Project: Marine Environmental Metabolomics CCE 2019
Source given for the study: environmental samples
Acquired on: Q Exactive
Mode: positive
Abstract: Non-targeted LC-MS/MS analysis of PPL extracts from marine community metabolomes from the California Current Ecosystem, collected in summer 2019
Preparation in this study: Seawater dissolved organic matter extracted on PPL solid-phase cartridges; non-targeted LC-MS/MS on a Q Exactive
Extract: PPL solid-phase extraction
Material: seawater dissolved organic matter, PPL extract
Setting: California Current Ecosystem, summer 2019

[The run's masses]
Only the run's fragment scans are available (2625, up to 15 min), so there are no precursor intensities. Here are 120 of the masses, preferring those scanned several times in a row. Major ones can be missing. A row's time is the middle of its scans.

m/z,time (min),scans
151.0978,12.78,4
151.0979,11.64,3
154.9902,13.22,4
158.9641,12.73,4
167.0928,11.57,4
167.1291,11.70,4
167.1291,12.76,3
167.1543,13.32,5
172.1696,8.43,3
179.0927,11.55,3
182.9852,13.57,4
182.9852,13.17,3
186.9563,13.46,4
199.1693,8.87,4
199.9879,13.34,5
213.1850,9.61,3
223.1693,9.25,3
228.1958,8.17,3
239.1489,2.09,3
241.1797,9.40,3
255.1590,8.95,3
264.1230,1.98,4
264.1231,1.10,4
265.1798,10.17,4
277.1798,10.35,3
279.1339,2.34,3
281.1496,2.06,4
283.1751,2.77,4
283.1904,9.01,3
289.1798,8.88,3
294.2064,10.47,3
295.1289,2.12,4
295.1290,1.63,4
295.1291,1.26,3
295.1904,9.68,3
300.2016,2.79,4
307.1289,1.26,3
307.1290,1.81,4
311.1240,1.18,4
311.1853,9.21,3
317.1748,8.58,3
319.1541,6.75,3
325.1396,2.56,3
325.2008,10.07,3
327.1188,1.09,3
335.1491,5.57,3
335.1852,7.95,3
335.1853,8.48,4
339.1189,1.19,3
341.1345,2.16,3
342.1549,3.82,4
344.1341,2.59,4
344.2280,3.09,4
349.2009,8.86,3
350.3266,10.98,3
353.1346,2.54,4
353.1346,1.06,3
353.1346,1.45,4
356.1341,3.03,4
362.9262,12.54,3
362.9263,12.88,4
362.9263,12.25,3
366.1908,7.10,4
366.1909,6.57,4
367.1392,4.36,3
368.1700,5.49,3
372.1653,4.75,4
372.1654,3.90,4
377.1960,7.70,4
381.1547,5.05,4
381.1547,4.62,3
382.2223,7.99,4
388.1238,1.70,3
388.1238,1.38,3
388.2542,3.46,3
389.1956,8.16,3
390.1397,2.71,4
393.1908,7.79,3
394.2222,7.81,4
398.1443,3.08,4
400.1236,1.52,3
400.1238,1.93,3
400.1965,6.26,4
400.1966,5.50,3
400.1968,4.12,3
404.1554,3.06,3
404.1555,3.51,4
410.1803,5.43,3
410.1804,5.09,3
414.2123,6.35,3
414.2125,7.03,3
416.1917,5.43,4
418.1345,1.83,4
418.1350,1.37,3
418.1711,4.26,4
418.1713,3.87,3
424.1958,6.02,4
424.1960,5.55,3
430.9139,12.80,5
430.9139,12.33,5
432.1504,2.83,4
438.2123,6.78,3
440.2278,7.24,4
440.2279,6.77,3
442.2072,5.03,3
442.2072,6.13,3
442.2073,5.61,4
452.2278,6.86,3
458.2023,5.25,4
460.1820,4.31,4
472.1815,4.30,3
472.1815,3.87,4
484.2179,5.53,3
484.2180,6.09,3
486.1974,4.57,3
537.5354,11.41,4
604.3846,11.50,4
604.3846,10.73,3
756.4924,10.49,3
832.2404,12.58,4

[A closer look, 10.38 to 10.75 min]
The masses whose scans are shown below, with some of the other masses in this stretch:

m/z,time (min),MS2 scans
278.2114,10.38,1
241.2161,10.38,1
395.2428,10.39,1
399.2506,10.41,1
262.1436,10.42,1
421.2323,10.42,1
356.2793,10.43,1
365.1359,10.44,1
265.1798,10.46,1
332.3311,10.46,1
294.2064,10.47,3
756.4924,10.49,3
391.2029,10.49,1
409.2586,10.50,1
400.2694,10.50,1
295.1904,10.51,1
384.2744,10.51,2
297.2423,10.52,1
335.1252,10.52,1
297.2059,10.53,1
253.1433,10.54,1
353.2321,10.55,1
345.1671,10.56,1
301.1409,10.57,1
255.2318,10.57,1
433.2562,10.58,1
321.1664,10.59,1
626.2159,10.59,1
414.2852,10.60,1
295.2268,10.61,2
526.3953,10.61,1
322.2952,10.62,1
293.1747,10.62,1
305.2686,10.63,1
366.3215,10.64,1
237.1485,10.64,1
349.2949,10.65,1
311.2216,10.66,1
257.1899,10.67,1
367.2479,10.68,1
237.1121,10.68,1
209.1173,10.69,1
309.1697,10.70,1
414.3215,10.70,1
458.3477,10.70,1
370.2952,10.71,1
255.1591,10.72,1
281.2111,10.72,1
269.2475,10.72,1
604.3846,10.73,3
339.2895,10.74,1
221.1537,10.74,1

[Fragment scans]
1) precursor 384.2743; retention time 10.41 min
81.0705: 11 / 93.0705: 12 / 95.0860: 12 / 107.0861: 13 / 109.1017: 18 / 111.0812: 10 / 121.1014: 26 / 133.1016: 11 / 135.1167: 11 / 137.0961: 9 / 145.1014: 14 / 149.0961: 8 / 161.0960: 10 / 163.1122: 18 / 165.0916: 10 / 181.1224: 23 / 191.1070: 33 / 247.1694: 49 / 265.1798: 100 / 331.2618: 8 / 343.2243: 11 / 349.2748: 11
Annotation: Likely formula C21H34O5 ([M+NH4]+, ion C21H38NO5+).
Peak assignments: 265.1798 = C16H25O3+; 191.1070 = C12H15O2+; 181.1224 = C11H17O2+; 165.0916 = C10H13O2+; 163.1122 = C11H15O+; 161.0960 = C11H13O+; 149.0961 = C10H13O+; 145.1014 = C11H13+; 137.0961 = C9H13O+; 135.1167 = C10H15+; 133.1016 = C10H13+; 121.1014 = C9H13+; 111.0812 = C7H11O+; 109.1017 = C8H13+; 107.0861 = C8H11+; 95.0860 = C7H11+; 93.0705 = C7H9+; 81.0705 = C6H9+

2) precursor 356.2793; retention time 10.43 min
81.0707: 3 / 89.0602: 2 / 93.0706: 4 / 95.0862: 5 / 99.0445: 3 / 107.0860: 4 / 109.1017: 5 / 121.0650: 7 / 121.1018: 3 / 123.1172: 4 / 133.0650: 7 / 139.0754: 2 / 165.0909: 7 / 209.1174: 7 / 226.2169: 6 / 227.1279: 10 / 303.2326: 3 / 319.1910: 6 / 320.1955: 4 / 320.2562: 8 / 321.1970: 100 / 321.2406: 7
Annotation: Ion formula C20H38NO4+; adduct and structure open. This scan alone may not settle the call. Much of the strong signal is not assigned to this ion.

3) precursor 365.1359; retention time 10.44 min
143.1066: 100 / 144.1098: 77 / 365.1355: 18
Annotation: Likely formula C20H22O5 ([M+Na]+, ion C20H22NaO5+). This scan alone may not settle the call.
Peak assignments: 365.1355 = precursor; 143.1066 = C8H15O2+

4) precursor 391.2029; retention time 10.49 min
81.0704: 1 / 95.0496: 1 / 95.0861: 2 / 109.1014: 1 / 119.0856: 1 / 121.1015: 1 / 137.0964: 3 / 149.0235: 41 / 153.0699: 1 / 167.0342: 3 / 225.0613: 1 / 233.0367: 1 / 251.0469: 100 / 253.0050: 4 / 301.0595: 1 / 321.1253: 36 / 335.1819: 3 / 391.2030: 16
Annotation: Likely formula C22H31O4P ([M+H]+, ion C22H32O4P+). Likely class: Organic phosphoric acids and derivatives.
Chance of each structure for C22H31O4P [M+H]+: 0.11 bis[4-(2-methylbutan-2-yl)phenyl] hydrogen phosphate, CCC(C)(C)c1ccc(OP(=O)(O)Oc2ccc(C(C)(C)CC)cc2)cc1; 0.89 something else
Peak assignments: 391.2030 = precursor; 321.1253 = C17H22O4P+; 251.0469 = C12H12O4P+

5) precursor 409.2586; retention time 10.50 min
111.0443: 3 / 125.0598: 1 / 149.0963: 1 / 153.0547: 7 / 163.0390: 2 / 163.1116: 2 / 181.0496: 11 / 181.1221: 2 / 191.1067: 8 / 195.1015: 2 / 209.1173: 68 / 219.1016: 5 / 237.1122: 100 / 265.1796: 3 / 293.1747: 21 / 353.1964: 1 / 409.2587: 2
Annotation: Likely formula C23H36O6 ([M+H]+, ion C23H37O6+).
Peak assignments: 409.2587 = precursor; 293.1747 = C17H25O4+; 237.1122 = C13H17O4+; 219.1016 = C13H15O3+; 209.1173 = C12H17O3+; 191.1067 = C12H15O2+; 181.0496 = C9H9O4+; 153.0547 = C8H9O3+

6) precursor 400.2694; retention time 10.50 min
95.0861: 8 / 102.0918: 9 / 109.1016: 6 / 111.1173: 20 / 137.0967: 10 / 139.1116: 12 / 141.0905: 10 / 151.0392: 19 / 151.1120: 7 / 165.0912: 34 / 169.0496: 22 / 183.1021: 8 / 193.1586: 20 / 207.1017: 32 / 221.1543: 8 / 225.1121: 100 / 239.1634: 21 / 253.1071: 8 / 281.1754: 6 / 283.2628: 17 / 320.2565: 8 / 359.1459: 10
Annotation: Likely formula C21H34O6 ([M+NH4]+, ion C21H38NO6+).
Peak assignments: 281.1754 = C16H25O4+; 225.1121 = C12H17O4+; 221.1543 = C14H21O2+; 207.1017 = C12H15O3+; 193.1586 = C13H21O+; 183.1021 = C10H15O3+; 169.0496 = C8H9O4+; 165.0912 = C10H13O2+; 151.1120 = C10H15O+; 151.0392 = C8H7O3+; 139.1116 = C9H15O+; 137.0967 = C9H13O+; 111.1173 = C8H15+; 109.1016 = C8H13+; 95.0861 = C7H11+

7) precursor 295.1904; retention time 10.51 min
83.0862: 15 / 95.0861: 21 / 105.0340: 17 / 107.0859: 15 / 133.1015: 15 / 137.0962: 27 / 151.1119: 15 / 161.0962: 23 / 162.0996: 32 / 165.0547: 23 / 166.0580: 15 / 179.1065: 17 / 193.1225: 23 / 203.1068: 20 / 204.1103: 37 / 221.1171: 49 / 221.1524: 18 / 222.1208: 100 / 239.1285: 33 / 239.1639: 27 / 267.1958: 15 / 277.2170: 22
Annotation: Likely formula C17H26O4 ([M+H]+, ion C17H27O4+).
Peak assignments: 267.1958 = C16H27O3+; 239.1285 = C13H19O4+; 221.1171 = C13H17O3+; 193.1225 = C12H17O2+; 179.1065 = C11H15O2+; 165.0547 = C9H9O3+; 161.0962 = C11H13O+; 151.1119 = C10H15O+; 137.0962 = C9H13O+; 133.1015 = C10H13+; 107.0859 = C8H11+; 105.0340 = C7H5O+; 95.0861 = C7H11+; 83.0862 = C6H11+

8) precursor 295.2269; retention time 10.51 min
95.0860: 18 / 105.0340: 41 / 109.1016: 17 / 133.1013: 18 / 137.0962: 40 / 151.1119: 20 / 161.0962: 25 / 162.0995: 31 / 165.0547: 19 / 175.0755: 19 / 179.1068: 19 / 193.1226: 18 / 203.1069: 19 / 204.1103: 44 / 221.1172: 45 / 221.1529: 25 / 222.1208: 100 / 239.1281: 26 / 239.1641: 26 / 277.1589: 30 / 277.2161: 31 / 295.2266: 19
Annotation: Likely formula C18H30O3 ([M+H]+, ion C18H31O3+).

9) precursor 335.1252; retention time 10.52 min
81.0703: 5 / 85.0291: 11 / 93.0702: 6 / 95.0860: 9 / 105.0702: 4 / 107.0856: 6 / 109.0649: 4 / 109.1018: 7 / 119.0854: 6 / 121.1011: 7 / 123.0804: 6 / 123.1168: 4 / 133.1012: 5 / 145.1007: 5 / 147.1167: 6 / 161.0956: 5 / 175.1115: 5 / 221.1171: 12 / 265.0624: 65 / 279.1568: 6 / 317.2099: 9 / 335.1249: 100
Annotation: Ion formula probably C19H20NaO4+.
Peak assignments: 335.1249 = precursor; 221.1171 = C13H17O3+; 175.1115 = C12H15O+; 161.0956 = C11H13O+; 147.1167 = C11H15+; 145.1007 = C11H13+; 133.1012 = C10H13+; 123.1168 = C9H15+; 123.0804 = C8H11O+; 121.1011 = C9H13+; 119.0854 = C9H11+; 109.1018 = C8H13+; 109.0649 = C7H9O+; 107.0856 = C8H11+; 105.0702 = C8H9+; 95.0860 = C7H11+; 93.0702 = C7H9+; 85.0291 = C4H5O2+; 81.0703 = C6H9+

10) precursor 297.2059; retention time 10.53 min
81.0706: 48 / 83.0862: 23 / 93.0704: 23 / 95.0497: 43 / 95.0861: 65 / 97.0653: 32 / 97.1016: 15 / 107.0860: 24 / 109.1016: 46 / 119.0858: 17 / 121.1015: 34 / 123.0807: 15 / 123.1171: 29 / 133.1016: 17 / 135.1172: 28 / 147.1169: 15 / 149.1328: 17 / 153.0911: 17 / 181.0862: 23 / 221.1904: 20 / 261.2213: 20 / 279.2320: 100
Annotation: Ion formula C17H29O4+; adduct and structure open.
Peak assignments: 221.1904 = C15H25O+; 181.0862 = C10H13O3+; 153.0911 = C9H13O2+; 149.1328 = C11H17+; 147.1169 = C11H15+; 135.1172 = C10H15+; 133.1016 = C10H13+; 123.1171 = C9H15+; 123.0807 = C8H11O+; 121.1015 = C9H13+; 119.0858 = C9H11+; 109.1016 = C8H13+; 107.0860 = C8H11+; 97.1016 = C7H13+; 97.0653 = C6H9O+; 95.0861 = C7H11+; 95.0497 = C6H7O+; 93.0704 = C7H9+; 83.0862 = C6H11+; 81.0706 = C6H9+

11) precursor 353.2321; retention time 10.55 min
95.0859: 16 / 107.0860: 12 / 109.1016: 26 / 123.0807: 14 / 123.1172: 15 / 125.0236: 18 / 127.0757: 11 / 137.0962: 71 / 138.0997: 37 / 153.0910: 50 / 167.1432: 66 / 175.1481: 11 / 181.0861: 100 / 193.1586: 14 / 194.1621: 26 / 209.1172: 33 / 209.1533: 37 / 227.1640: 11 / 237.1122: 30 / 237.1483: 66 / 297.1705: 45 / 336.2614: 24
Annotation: Likely formula C20H32O5 ([M+H]+, ion C20H33O5+).
Peak assignments: 297.1705 = C16H25O5+; 237.1122 = C13H17O4+; 227.1640 = C13H23O3+; 209.1172 = C12H17O3+; 193.1586 = C13H21O+; 181.0861 = C10H13O3+; 175.1481 = C13H19+; 167.1432 = C11H19O+; 153.0910 = C9H13O2+; 137.0962 = C9H13O+; 127.0757 = C7H11O2+; 125.0236 = C6H5O3+; 123.1172 = C9H15+; 123.0807 = C8H11O+; 109.1016 = C8H13+; 107.0860 = C8H11+; 95.0859 = C7H11+

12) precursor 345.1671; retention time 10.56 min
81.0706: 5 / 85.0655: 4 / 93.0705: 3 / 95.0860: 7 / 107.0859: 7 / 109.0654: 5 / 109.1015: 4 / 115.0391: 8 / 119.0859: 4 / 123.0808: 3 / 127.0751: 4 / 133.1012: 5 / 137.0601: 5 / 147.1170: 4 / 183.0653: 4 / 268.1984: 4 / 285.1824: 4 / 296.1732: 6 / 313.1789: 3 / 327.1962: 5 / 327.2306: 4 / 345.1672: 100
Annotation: Ion formula probably C18H26NaO5+.
Chance of each structure for C18H26O5 [M+Na]+: 0.18 rezishanone D, CC=CCCC(=O)C1=C(O)C2(C)C(=O)C(C)(O)C1CC2OCC; 0.82 something else
Peak assignments: 345.1672 = precursor; 183.0653 = C9H11O4+; 147.1170 = C11H15+; 137.0601 = C8H9O2+; 133.1012 = C10H13+; 127.0751 = C7H11O2+; 123.0808 = C8H11O+; 119.0859 = C9H11+; 115.0391 = C5H7O3+; 109.1015 = C8H13+; 109.0654 = C7H9O+; 107.0859 = C8H11+; 95.0860 = C7H11+; 93.0705 = C7H9+; 85.0655 = C5H9O+; 81.0706 = C6H9+

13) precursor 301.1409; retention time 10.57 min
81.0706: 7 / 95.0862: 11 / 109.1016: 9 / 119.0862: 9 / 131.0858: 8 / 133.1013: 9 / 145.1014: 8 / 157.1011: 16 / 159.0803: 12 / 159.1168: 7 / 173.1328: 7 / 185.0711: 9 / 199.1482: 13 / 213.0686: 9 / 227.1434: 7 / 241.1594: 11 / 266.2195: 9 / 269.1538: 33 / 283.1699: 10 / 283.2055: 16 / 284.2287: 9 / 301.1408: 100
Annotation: Likely formula C16H22O4 ([M+Na]+, ion C16H22NaO4+).
Peak assignments: 301.1408 = precursor; 227.1434 = C16H19O+; 199.1482 = C15H19+; 173.1328 = C13H17+; 159.1168 = C12H15+; 159.0803 = C11H11O+; 157.1011 = C12H13+; 145.1014 = C11H13+; 133.1013 = C10H13+; 131.0858 = C10H11+; 119.0862 = C9H11+; 109.1016 = C8H13+; 95.0862 = C7H11+; 81.0706 = C6H9+

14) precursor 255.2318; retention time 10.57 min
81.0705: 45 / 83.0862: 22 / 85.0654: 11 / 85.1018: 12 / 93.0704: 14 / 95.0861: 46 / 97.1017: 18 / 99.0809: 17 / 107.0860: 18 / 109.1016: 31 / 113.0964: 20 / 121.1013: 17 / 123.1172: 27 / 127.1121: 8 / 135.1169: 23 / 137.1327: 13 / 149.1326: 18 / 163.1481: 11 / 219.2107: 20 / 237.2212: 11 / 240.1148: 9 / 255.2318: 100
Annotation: Ion formula C16H31O2+; adduct and structure open.
Peak assignments: 255.2318 = precursor; 237.2212 = C16H29O+; 219.2107 = C16H27+; 137.1327 = C10H17+; 135.1169 = C10H15+; 127.1121 = C8H15O+; 123.1172 = C9H15+; 121.1013 = C9H13+; 113.0964 = C7H13O+; 109.1016 = C8H13+; 107.0860 = C8H11+; 99.0809 = C6H11O+; 97.1017 = C7H13+; 95.0861 = C7H11+; 93.0704 = C7H9+; 85.1018 = C6H13+; 85.0654 = C5H9O+; 83.0862 = C6H11+; 81.0705 = C6H9+

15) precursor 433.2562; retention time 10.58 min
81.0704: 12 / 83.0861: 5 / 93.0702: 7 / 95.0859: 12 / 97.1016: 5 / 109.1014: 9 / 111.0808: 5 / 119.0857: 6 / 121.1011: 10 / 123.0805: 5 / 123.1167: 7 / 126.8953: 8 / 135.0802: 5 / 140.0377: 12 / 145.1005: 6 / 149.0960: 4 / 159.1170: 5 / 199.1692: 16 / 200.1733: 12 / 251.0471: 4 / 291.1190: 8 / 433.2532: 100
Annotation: Small ions: 159.1170 C12H15+, 123.0805 C8H11O+, 121.1011 C9H13+, 119.0857 C9H11+, 111.0808 C7H11O+, 109.1014 C8H13+, 97.1016 C7H13+, 95.0859 C7H11+, 93.0702 C7H9+, 83.0861 C6H11+, 81.0704 C6H9+.

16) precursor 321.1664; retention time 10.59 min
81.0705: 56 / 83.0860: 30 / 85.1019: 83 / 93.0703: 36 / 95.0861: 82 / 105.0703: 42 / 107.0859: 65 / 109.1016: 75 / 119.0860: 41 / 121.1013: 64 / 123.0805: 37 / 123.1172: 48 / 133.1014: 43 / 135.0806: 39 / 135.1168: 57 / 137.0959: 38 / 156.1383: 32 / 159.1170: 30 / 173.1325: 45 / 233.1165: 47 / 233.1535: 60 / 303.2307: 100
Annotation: Small ions: 159.1170 C12H15+, 135.0806 C9H11O+, 133.1014 C10H13+, 123.1172 C9H15+, 123.0805 C8H11O+, 121.1013 C9H13+, 119.0860 C9H11+, 109.1016 C8H13+, 107.0859 C8H11+, 105.0703 C8H9+, 95.0861 C7H11+, 93.0703 C7H9+, 85.1019 C6H13+, 83.0860 C6H11+, 81.0705 C6H9+.

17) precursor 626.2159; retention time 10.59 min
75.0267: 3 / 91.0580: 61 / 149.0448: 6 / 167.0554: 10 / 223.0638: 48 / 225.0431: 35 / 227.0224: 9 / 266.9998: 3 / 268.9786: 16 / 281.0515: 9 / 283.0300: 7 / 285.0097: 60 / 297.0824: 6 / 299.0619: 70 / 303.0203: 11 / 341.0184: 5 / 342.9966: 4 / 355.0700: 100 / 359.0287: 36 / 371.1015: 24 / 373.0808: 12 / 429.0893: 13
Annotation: Reads as siloxane background ion.

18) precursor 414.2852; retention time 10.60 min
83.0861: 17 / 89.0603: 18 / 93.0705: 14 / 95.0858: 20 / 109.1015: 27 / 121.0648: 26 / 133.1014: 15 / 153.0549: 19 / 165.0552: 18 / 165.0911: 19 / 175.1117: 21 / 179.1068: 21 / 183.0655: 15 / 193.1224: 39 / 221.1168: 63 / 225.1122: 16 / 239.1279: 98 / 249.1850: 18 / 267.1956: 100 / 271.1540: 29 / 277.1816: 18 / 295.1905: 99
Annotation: Likely formula C22H36O6 ([M+NH4]+, ion C22H40NO6+).
Peak assignments: 295.1905 = C17H27O4+; 271.1540 = C14H23O5+; 267.1956 = C16H27O3+; 249.1850 = C16H25O2+; 239.1279 = C13H19O4+; 225.1122 = C12H17O4+; 193.1224 = C12H17O2+; 183.0655 = C9H11O4+; 179.1068 = C11H15O2+; 175.1117 = C12H15O+; 165.0911 = C10H13O2+; 165.0552 = C9H9O3+; 153.0549 = C8H9O3+; 133.1014 = C10H13+; 121.0648 = C8H9O+; 109.1015 = C8H13+; 95.0858 = C7H11+; 93.0705 = C7H9+; 83.0861 = C6H11+

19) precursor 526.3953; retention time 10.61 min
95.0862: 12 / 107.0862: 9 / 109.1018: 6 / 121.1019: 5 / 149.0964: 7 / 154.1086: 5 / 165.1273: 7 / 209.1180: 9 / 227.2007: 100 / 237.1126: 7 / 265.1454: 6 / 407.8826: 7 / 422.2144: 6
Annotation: Likely formula C26H52O9 ([M+NH4]+, ion C26H56NO9+). This scan alone may not settle the call.
Peak assignments: 237.1126 = C13H17O4+; 227.2007 = C14H27O2+; 209.1180 = C12H17O3+; 165.1273 = C11H17O+; 149.0964 = C10H13O+; 121.1019 = C9H13+; 109.1018 = C8H13+; 107.0862 = C8H11+; 95.0862 = C7H11+

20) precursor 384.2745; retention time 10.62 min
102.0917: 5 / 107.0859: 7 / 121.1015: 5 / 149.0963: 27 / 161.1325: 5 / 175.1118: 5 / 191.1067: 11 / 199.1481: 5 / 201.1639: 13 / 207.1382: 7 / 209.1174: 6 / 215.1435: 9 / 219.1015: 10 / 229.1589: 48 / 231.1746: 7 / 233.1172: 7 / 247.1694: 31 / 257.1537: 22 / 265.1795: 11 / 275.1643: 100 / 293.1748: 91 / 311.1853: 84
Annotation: Likely formula C21H34O5 ([M+NH4]+, ion C21H38NO5+). Much of the strong signal is not assigned to this ion.

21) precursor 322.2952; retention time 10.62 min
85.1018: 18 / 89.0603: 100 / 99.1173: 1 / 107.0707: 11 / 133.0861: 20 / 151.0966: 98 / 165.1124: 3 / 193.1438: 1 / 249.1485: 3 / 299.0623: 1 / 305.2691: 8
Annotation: [M+NH4]+ of C17H36O4; a weak lead is 2-[2-(2-undecoxyethoxy)ethoxy]ethanol, CCCCCCCCCCCOCCOCCOCCO or something close to it. Likely class: Organooxygen compounds.
Peak assignments: 305.2691 = C17H37O4+; 151.0966 = C6H15O4+; 107.0707 = C4H11O3+; 85.1018 = C6H13+

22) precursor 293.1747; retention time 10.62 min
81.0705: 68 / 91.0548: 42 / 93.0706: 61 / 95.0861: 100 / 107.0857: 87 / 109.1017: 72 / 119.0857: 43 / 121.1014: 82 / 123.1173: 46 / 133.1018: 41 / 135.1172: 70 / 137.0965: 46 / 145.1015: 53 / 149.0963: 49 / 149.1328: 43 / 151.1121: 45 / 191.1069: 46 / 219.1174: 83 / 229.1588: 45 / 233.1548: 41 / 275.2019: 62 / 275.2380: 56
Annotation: Ion formula C17H25O4+; adduct and structure open. This scan alone may not settle the call.
Peak assignments: 233.1548 = C15H21O2+; 229.1588 = C16H21O+; 191.1069 = C12H15O2+; 151.1121 = C10H15O+; 149.1328 = C11H17+; 149.0963 = C10H13O+; 145.1015 = C11H13+; 137.0965 = C9H13O+; 135.1172 = C10H15+; 133.1018 = C10H13+; 123.1173 = C9H15+; 121.1014 = C9H13+; 119.0857 = C9H11+; 109.1017 = C8H13+; 107.0857 = C8H11+; 95.0861 = C7H11+; 93.0706 = C7H9+; 91.0548 = C7H7+; 81.0705 = C6H9+

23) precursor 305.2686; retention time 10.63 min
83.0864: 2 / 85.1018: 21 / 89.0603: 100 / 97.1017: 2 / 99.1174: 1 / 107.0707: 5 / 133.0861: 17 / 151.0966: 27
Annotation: Elutes with scan 21, and together they fit one molecule, C17H36O4, as [M+NH4]+ there and [M+H]+ here. [M+H]+ of C17H36O4; a weak lead is 2-[2-(2-undecoxyethoxy)ethoxy]ethanol, CCCCCCCCCCCOCCOCCOCCO or something close to it. Likely class: Organooxygen compounds.
Peak assignments: 151.0966 = C6H15O4+; 107.0707 = C4H11O3+; 85.1018 = C6H13+

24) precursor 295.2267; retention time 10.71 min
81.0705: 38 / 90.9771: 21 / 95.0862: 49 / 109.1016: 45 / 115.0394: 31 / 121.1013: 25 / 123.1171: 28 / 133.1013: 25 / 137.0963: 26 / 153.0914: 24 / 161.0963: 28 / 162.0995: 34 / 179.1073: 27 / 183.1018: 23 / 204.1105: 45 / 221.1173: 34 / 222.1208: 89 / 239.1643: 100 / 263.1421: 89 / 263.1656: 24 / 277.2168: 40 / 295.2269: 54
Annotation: Ion formula C18H31O3+; adduct and structure open.
Peak assignments: 295.2269 = precursor; 277.2168 = C18H29O2+; 239.1643 = C14H23O3+; 183.1018 = C10H15O3+; 179.1073 = C11H15O2+; 161.0963 = C11H13O+; 153.0914 = C9H13O2+; 137.0963 = C9H13O+; 133.1013 = C10H13+; 123.1171 = C9H15+; 121.1013 = C9H13+; 115.0394 = C5H7O3+; 109.1016 = C8H13+; 95.0862 = C7H11+; 81.0705 = C6H9+

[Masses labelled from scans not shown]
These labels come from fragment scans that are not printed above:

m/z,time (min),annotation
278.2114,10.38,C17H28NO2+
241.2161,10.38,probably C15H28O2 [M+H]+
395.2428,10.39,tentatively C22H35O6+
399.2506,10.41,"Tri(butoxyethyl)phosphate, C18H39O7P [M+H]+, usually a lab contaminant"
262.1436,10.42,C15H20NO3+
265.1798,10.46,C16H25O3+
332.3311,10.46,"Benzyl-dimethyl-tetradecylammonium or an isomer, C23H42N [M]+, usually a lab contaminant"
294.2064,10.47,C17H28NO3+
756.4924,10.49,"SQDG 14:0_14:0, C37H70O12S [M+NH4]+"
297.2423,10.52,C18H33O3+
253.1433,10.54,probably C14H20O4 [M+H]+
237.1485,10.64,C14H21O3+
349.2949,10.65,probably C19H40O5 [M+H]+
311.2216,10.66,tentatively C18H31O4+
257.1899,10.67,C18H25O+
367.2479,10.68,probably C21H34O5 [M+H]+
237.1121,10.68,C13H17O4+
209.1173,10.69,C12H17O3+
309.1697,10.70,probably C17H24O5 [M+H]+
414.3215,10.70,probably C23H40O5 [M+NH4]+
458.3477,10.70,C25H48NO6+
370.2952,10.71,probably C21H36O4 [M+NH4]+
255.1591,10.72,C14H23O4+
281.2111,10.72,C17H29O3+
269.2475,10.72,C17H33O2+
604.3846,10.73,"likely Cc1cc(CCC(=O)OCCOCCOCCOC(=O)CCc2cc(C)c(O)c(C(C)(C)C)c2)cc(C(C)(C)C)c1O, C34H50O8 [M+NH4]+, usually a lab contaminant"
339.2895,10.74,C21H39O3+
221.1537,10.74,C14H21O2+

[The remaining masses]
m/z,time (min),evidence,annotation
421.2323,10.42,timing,"probably [M+Na]+ of the molecule that gives 399.2506 (Tri(butoxyethyl)phosphate), usually a lab contaminant"
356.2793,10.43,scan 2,probably C20H38NO4+ (the spectrum may be mixed)
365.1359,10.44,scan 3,probably C20H22O5 [M+Na]+
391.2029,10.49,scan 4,probably C22H31O4P [M+H]+
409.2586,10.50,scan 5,probably C23H36O6 [M+H]+
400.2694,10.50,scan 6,probably C21H34O6 [M+NH4]+
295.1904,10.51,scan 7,probably C17H26O4 [M+H]+
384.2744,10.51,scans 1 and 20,probably C21H34O5 [M+NH4]+
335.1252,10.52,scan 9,tentatively C19H20NaO4+
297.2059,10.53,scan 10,C17H29O4+
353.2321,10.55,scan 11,probably C20H32O5 [M+H]+
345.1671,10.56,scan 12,tentatively C18H26NaO5+
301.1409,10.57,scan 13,probably C16H22O4 [M+Na]+
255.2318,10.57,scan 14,C16H31O2+
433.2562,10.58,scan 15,not assigned
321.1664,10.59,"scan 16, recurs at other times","not assigned (perhaps background, or a peak's tail)"
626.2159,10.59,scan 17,probably a siloxane background ion
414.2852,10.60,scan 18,probably C22H36O6 [M+NH4]+
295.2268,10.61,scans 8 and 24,probably C18H30O3 [M+H]+
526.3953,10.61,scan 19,probably C26H52O9 [M+NH4]+
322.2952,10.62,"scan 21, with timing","probably [M+NH4]+ of the molecule that gives 305.2686 (tentatively 2-[2-(2-undecoxyethoxy)ethoxy]ethanol or an isomer), usually a lab contaminant"
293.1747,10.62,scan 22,probably C17H25O4+
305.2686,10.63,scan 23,"tentatively 2-[2-(2-undecoxyethoxy)ethoxy]ethanol or an isomer, C17H36O4 [M+H]+, usually a lab contaminant"
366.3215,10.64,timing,probably [M+NH4]+ of the molecule that gives 349.2949 (C19H40O5)

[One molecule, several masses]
- At 10.41 min, 2 masses probably come from one molecule, Tri(butoxyethyl)phosphate (C18H39O7P), usually a lab contaminant: 399.2506 [M+H]+ and 421.2323 [M+Na]+.
- At 10.63 min, 2 masses probably come from one molecule, tentatively 2-[2-(2-undecoxyethoxy)ethoxy]ethanol or an isomer (C17H36O4), usually a lab contaminant: 305.2686 [M+H]+ and 322.2952 [M+NH4]+.
- At 10.65 min, 2 masses probably come from one molecule, C19H40O5: 349.2949 [M+H]+ and 366.3215 [M+NH4]+.